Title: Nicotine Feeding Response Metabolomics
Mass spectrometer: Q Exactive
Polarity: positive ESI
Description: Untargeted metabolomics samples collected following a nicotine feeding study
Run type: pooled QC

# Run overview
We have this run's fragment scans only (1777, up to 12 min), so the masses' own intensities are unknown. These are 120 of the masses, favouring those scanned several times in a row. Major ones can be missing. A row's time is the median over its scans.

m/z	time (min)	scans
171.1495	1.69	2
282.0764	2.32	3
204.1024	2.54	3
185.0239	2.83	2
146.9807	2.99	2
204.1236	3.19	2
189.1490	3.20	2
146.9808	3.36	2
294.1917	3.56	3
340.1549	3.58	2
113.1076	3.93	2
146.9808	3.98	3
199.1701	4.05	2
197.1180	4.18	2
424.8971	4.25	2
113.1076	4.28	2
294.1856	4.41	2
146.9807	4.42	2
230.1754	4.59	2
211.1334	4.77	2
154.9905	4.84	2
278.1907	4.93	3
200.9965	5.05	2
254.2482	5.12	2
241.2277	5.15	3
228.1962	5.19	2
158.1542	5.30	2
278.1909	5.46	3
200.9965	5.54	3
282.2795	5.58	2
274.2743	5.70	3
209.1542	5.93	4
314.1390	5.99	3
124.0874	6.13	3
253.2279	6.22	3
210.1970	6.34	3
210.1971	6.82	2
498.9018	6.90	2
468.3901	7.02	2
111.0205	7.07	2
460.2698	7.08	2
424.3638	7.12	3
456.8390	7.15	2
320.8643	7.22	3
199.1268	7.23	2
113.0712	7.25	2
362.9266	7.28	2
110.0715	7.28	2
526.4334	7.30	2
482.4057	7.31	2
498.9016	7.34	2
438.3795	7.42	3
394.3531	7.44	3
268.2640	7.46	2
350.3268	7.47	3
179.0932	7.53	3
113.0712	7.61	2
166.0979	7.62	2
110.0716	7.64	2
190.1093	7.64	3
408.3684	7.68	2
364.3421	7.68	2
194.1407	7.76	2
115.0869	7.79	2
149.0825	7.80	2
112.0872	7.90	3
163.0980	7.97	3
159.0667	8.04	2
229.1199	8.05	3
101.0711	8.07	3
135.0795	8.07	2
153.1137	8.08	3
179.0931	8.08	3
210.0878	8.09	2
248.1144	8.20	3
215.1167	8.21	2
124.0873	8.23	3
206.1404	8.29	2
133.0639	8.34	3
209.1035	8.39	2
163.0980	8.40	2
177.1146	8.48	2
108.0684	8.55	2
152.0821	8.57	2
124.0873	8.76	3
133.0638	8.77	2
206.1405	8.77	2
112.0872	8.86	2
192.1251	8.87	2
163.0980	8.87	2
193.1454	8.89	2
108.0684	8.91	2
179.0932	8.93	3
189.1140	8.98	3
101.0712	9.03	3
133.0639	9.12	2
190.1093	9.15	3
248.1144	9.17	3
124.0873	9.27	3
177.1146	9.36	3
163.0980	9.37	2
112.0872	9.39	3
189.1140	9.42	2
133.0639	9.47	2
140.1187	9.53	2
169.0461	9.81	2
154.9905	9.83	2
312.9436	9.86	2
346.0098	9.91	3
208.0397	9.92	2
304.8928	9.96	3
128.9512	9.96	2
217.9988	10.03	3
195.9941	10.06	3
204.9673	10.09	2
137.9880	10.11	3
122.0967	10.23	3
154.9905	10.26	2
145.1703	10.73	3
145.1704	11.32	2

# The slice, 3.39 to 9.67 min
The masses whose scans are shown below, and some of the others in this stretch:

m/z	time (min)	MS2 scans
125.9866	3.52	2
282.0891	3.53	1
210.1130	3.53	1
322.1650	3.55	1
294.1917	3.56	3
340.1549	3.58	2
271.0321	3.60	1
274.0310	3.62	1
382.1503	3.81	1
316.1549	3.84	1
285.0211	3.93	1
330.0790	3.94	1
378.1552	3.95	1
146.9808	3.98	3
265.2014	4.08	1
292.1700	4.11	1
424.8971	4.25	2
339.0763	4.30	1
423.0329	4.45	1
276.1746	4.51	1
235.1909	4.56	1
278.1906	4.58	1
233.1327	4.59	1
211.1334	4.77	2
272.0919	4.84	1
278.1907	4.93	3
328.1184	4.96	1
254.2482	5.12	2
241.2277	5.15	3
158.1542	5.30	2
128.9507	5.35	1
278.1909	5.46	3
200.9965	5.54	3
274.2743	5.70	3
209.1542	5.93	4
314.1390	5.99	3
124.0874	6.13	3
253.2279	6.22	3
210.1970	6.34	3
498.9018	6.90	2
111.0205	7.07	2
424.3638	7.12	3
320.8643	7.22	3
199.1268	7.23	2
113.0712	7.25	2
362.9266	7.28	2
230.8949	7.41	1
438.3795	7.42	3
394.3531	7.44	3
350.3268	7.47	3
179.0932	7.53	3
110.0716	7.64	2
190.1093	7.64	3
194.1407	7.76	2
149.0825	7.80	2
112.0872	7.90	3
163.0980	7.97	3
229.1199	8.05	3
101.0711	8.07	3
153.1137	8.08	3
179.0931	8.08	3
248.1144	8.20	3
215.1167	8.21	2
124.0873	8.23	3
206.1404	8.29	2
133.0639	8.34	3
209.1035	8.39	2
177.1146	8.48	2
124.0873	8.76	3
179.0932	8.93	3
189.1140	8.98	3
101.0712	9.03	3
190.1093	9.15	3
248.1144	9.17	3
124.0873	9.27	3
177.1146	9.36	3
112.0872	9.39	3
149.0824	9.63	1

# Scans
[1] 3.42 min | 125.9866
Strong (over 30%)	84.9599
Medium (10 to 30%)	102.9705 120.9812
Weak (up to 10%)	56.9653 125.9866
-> Likely calcium adduct ion: CaC3H4NO2+. Estimated probability 0.65.

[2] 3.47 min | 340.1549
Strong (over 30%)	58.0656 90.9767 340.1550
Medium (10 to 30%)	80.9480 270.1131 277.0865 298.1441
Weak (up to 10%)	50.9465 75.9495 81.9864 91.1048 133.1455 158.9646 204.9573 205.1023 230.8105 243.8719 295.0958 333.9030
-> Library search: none. Formula: undetermined. Neutral losses: C2H2O to 298.1441. By mass alone: 133.1455 C5H17N4+, 58.0656 C3H8N+.

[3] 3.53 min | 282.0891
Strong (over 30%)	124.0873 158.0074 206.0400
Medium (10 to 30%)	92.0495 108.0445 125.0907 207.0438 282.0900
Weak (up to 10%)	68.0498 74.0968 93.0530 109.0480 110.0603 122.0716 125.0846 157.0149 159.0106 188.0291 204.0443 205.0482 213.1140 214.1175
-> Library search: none. Formula: undetermined. By mass alone: 124.0873 C6H10N3+, 108.0445 C6H6NO+, 92.0495 C6H6N+.

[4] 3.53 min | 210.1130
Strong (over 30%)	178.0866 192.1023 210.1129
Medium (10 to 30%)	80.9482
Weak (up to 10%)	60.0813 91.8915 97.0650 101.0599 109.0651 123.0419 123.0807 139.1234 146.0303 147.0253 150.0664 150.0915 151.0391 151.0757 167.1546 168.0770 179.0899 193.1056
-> C11H16NO3+; most likely C11H15NO3 as [M+H]+. No structure assigned. Estimated probability 0.73.

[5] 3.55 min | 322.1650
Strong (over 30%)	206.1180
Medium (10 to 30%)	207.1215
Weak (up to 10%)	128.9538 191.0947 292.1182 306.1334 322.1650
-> Ion formula probably C17H24NO5+. Estimated probability 0.68.

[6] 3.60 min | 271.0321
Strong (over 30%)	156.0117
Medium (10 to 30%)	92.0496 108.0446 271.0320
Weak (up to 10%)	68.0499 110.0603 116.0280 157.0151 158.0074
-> Peaks explained: 156.0117 C6H6NO2S+, 108.0446 C6H6NO+. [M+H]+ of sulfamethizole (C9H10N4O2S2); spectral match. Cc1nnc(NS(=O)(=O)c2ccc(N)cc2)s1. Class: Benzenoids / Benzene and substituted derivatives.

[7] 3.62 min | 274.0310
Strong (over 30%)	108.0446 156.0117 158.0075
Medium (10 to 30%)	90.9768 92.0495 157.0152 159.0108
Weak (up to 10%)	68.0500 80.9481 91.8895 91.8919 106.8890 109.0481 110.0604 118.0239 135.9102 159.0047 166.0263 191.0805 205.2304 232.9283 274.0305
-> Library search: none. Formula: undetermined. By mass alone: 108.0446 C6H6NO+, 92.0495 C6H6N+, 68.0500 C4H6N+.

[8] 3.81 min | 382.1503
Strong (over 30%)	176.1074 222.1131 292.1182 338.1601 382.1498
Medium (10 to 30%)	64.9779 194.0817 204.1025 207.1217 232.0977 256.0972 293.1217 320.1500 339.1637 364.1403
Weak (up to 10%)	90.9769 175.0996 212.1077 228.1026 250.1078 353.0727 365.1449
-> Composition C18H24NO8+; not identified further. Estimated probability 0.92.

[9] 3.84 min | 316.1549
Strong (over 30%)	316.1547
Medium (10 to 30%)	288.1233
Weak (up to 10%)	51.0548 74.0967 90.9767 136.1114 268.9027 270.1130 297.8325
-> Fragments: 288.1233 C16H18NO4+, 74.0967 C4H12N+. Composition C18H22NO4+; not identified further. Estimated probability 0.90.

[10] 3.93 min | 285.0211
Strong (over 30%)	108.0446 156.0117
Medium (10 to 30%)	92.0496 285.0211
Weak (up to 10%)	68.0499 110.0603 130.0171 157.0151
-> Sulfachloropyridazine, C10H9ClN4O2S, [M+H]+, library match (level 2). SMILES Nc1ccc(S(=O)(=O)Nc2ccc(Cl)nn2)cc1 Ambiguous: Sulfaclozine (Nc1ccc(S(=O)(=O)Nc2cncc(Cl)n2)cc1) fits too. Class: Benzenoids > Benzene and substituted derivatives.

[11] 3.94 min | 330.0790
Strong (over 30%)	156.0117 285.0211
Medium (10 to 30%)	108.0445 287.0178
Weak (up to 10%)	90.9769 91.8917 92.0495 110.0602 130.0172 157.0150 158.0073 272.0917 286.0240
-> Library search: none. Formula: undetermined. Neutral losses: C2H7N to 285.0211. By mass alone: 108.0445 C6H6NO+, 92.0495 C6H6N+.

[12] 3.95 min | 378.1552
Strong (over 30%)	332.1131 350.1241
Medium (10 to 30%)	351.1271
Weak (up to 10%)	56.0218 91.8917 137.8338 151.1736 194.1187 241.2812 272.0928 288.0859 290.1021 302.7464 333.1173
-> Ion formula probably C19H24NO7+. Estimated probability 0.75.

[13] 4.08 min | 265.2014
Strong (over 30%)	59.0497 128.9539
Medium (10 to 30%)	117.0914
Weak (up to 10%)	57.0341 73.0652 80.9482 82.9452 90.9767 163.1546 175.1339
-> Fragments: 117.0914 C6H13O2+, 59.0497 C3H7O+. C13H29O5+; most likely C13H28O5 as [M+H]+. No structure assigned. Estimated probability 0.99. Class: Organooxygen compounds.
Structure candidates for C13H28O5 [M+H]+, most likely first: COCC(C)OCC(C)OCC(C)OCC(C)O 0.09; 2-[2-[2-(2-methoxypropoxy)propoxy]propoxy]propan-1-ol, COC(C)COC(C)COC(C)COC(C)CO 0.08; not listed 0.83

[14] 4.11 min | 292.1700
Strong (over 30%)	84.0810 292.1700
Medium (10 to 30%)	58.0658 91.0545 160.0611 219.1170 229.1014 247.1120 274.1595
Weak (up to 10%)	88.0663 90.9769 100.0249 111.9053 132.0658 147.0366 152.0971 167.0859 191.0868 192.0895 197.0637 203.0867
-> C20H22NO+; most likely C20H21NO as [M+H]+. No structure assigned. Estimated probability 0.91. Class: Dibenzocycloheptenes.
Structure candidates for C20H21NO [M+H]+, most likely first: CN(C)CCC=C1c2ccccc2C2OC2c2ccccc21 0.22; CN(C)CCC=C1c2ccccc2CC(=O)c2ccccc21 (in silico) 0.06; CN(C)CC1CC2=C(O1)c1ccccc1Cc1ccccc12 0.03; not listed 0.69

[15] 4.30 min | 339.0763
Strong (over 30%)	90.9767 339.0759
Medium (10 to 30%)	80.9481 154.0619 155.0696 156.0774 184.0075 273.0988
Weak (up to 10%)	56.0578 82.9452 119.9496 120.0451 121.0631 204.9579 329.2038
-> C13H15N4O5S+; most likely C13H14N4O5S as [M+H]+. No structure assigned. Estimated probability 0.98. Class: Benzene and substituted derivatives.
Structure candidates for C13H14N4O5S [M+H]+, most likely first: COc1cc(NS(=O)(=O)c2ccc(NC=O)cc2)nc(OC)n1 0.48; COc1cc(OC)nc(NS(=O)(=O)c2ccc(NC=O)cc2)n1 (in silico) 0.07; not listed 0.45

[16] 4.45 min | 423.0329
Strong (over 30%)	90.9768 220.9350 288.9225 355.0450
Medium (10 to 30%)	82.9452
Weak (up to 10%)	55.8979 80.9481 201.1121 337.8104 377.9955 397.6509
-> Likely inorganic or metal-containing ion. Estimated probability 0.80.

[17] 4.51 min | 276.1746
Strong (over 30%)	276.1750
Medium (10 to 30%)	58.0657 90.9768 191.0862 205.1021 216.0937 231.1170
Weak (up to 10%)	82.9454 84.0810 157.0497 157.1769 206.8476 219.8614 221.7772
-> Assigned ions: 231.1170 C18H15+, 58.0657 C3H8N+. Tentatively cyclobenzaprine, CN(C)CCC=C1c2ccccc2C=Cc2ccccc21 (C20H21N, [M+H]+). Estimated probability 0.65. Class: Dibenzocycloheptenes.
Structure candidates, most likely first: cyclobenzaprine, CN(C)CCC=C1c2ccccc2C=Cc2ccccc21 as [M+H]+ 0.65; CN(C)CCC=C1C=c2ccccc2=Cc2ccccc21 as [M+H]+ 0.11; E-10-Hydroxyamitriptyline, CN(C)CCC=C1c2ccccc2CC(O)c2ccccc21 as [M+H-H2O]+ 0.06; not listed 0.18

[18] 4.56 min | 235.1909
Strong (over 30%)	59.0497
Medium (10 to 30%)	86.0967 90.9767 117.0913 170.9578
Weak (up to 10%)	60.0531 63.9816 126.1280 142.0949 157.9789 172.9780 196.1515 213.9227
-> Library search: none. Formula: undetermined. By mass alone: 126.1280 C8H16N+, 117.0913 C6H13O2+, 86.0967 C5H12N+, 59.0497 C3H7O+.

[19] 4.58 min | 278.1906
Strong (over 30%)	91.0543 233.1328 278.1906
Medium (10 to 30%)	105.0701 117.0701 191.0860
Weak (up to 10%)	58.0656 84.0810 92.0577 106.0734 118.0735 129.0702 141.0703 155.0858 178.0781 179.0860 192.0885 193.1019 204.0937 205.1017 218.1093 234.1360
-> Losses: C2H7N (dimethylamine or ethylamine) to 233.1328. Characteristic ions: 91.0543 benzyl/tropylium. Putatively Amitriptyline (C20H23N, [M+H]+): CN(C)CCC=C1c2ccccc2CCc2ccccc21. Compound class: Dibenzocycloheptenes.

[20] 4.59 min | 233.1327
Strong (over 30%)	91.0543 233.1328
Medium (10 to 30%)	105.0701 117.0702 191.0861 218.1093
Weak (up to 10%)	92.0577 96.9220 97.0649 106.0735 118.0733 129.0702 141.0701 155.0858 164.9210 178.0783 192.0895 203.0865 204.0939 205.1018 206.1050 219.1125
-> Assigned product ions: 117.0702 C9H9+, 105.0701 C8H9+, 91.0543 C7H7+. Composition C18H17+; not identified further. Estimated probability 1.00.

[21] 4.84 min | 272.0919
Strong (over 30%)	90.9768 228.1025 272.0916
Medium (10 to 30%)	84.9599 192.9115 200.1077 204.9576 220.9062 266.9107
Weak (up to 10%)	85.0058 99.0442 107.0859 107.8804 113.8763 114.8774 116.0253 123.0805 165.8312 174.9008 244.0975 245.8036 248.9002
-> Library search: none. Formula: undetermined. Neutral losses: CO2 to 228.1025. By mass alone: 123.0805 C8H11O+, 107.0859 C8H11+, 99.0442 C5H7O2+.

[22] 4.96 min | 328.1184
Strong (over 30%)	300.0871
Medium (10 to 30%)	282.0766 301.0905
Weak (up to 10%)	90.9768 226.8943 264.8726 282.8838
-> C18H18NO5+; most likely C18H17NO5 as [M+H]+. No structure assigned. Estimated probability 0.93.

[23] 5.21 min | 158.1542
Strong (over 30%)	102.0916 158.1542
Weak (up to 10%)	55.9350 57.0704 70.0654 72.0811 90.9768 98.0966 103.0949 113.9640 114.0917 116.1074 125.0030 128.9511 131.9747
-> Composition C9H20NO+; not identified further. Estimated probability 1.00.

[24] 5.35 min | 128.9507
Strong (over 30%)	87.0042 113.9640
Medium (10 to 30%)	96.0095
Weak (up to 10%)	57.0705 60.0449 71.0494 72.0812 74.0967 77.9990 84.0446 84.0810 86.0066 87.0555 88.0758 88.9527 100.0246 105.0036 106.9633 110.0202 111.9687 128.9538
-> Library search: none. Formula: undetermined.

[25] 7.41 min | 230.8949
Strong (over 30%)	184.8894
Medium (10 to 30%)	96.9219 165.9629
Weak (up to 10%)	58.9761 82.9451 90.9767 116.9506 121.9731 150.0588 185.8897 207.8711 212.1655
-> Likely inorganic or metal-containing ion. Estimated probability 0.80.

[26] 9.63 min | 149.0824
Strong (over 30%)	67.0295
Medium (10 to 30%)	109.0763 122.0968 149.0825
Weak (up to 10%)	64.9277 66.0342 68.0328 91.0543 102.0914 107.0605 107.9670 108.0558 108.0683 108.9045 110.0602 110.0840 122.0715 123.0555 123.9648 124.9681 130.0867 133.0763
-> Assigned product ions: 122.0715 C6H8N3+, 109.0763 C6H9N2+, 107.0605 C6H7N2+, 67.0295 C3H3N2+. C7H9N4+; most likely C7H8N4 as [M+H]+. No structure assigned. Estimated probability 0.90.
Structure candidates for C7H8N4 [M+H]+, most likely first: (2,6-dimethylpyrimidin-4-yl)cyanamide, Cc1cc(NC#N)nc(C)n1 0.39; (4,6-Dimethylpyrimidin-2-yl)cyanamide, Cc1cc(C)nc(NC#N)n1 0.28; 5,7-dimethyl-[1,2,4]triazolo[1,5-a]pyrimidine, Cc1cc(C)n2ncnc2n1 0.06; not listed 0.27

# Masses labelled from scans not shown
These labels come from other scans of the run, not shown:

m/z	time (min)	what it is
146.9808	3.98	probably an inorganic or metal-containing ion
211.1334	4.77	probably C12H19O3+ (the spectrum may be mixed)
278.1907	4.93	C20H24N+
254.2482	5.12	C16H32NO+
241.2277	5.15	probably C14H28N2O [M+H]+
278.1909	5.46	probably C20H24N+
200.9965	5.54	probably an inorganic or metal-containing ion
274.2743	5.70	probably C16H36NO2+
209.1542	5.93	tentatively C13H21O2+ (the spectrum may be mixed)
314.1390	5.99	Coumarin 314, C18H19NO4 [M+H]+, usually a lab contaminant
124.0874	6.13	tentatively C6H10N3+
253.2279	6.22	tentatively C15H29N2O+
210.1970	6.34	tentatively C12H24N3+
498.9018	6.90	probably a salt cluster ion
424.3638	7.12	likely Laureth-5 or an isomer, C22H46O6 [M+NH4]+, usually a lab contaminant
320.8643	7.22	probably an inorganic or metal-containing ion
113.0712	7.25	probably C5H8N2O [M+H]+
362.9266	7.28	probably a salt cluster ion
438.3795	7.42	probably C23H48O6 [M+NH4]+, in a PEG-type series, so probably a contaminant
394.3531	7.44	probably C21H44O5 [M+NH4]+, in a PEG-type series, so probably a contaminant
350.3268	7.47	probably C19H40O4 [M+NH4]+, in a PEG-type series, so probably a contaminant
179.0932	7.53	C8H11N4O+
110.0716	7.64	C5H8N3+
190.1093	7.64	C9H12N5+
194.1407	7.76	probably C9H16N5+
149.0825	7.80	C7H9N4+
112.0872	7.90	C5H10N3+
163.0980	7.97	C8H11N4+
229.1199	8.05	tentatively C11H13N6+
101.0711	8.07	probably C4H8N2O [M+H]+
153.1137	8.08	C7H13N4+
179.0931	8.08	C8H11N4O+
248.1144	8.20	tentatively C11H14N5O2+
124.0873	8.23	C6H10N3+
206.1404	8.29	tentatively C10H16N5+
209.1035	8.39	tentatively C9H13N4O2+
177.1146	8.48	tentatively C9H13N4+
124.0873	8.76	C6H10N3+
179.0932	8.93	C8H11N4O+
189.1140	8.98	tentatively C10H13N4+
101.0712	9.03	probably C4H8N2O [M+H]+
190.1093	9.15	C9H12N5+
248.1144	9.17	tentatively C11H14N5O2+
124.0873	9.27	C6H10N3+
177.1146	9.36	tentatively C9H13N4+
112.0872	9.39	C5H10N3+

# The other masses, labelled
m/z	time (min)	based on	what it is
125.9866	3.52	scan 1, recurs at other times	probably a calcium adduct ion (perhaps background, or a peak's tail)
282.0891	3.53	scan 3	unlabelled
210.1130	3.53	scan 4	probably C11H15NO3 [M+H]+
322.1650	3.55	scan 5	tentatively C17H24NO5+
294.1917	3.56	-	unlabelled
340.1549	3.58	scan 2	unlabelled
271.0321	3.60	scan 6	putatively sulfamethizole, C9H10N4O2S2 [M+H]+, often an added standard
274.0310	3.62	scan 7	unlabelled
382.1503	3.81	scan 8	C18H24NO8+
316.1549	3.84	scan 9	C18H22NO4+
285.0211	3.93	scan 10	putatively Sulfachloropyridazine or an isomer, C10H9ClN4O2S [M+H]+, often an added standard
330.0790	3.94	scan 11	unlabelled
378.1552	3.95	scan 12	tentatively C19H24NO7+
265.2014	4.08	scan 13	probably C13H28O5 [M+H]+
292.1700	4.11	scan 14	probably C20H21NO [M+H]+
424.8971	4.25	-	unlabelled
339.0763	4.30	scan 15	probably C13H14N4O5S [M+H]+
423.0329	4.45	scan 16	probably an inorganic or metal-containing ion
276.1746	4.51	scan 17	tentatively cyclobenzaprine, C20H21N [M+H]+
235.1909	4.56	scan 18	unlabelled
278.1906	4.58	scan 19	putatively Amitriptyline, C20H23N [M+H]+
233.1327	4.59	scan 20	C18H17+
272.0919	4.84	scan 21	unlabelled
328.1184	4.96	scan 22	probably C18H17NO5 [M+H]+
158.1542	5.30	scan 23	C9H20NO+
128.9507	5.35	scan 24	unlabelled
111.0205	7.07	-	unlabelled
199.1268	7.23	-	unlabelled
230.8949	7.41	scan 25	probably an inorganic or metal-containing ion
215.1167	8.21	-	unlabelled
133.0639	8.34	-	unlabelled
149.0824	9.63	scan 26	probably C7H8N4 [M+H]+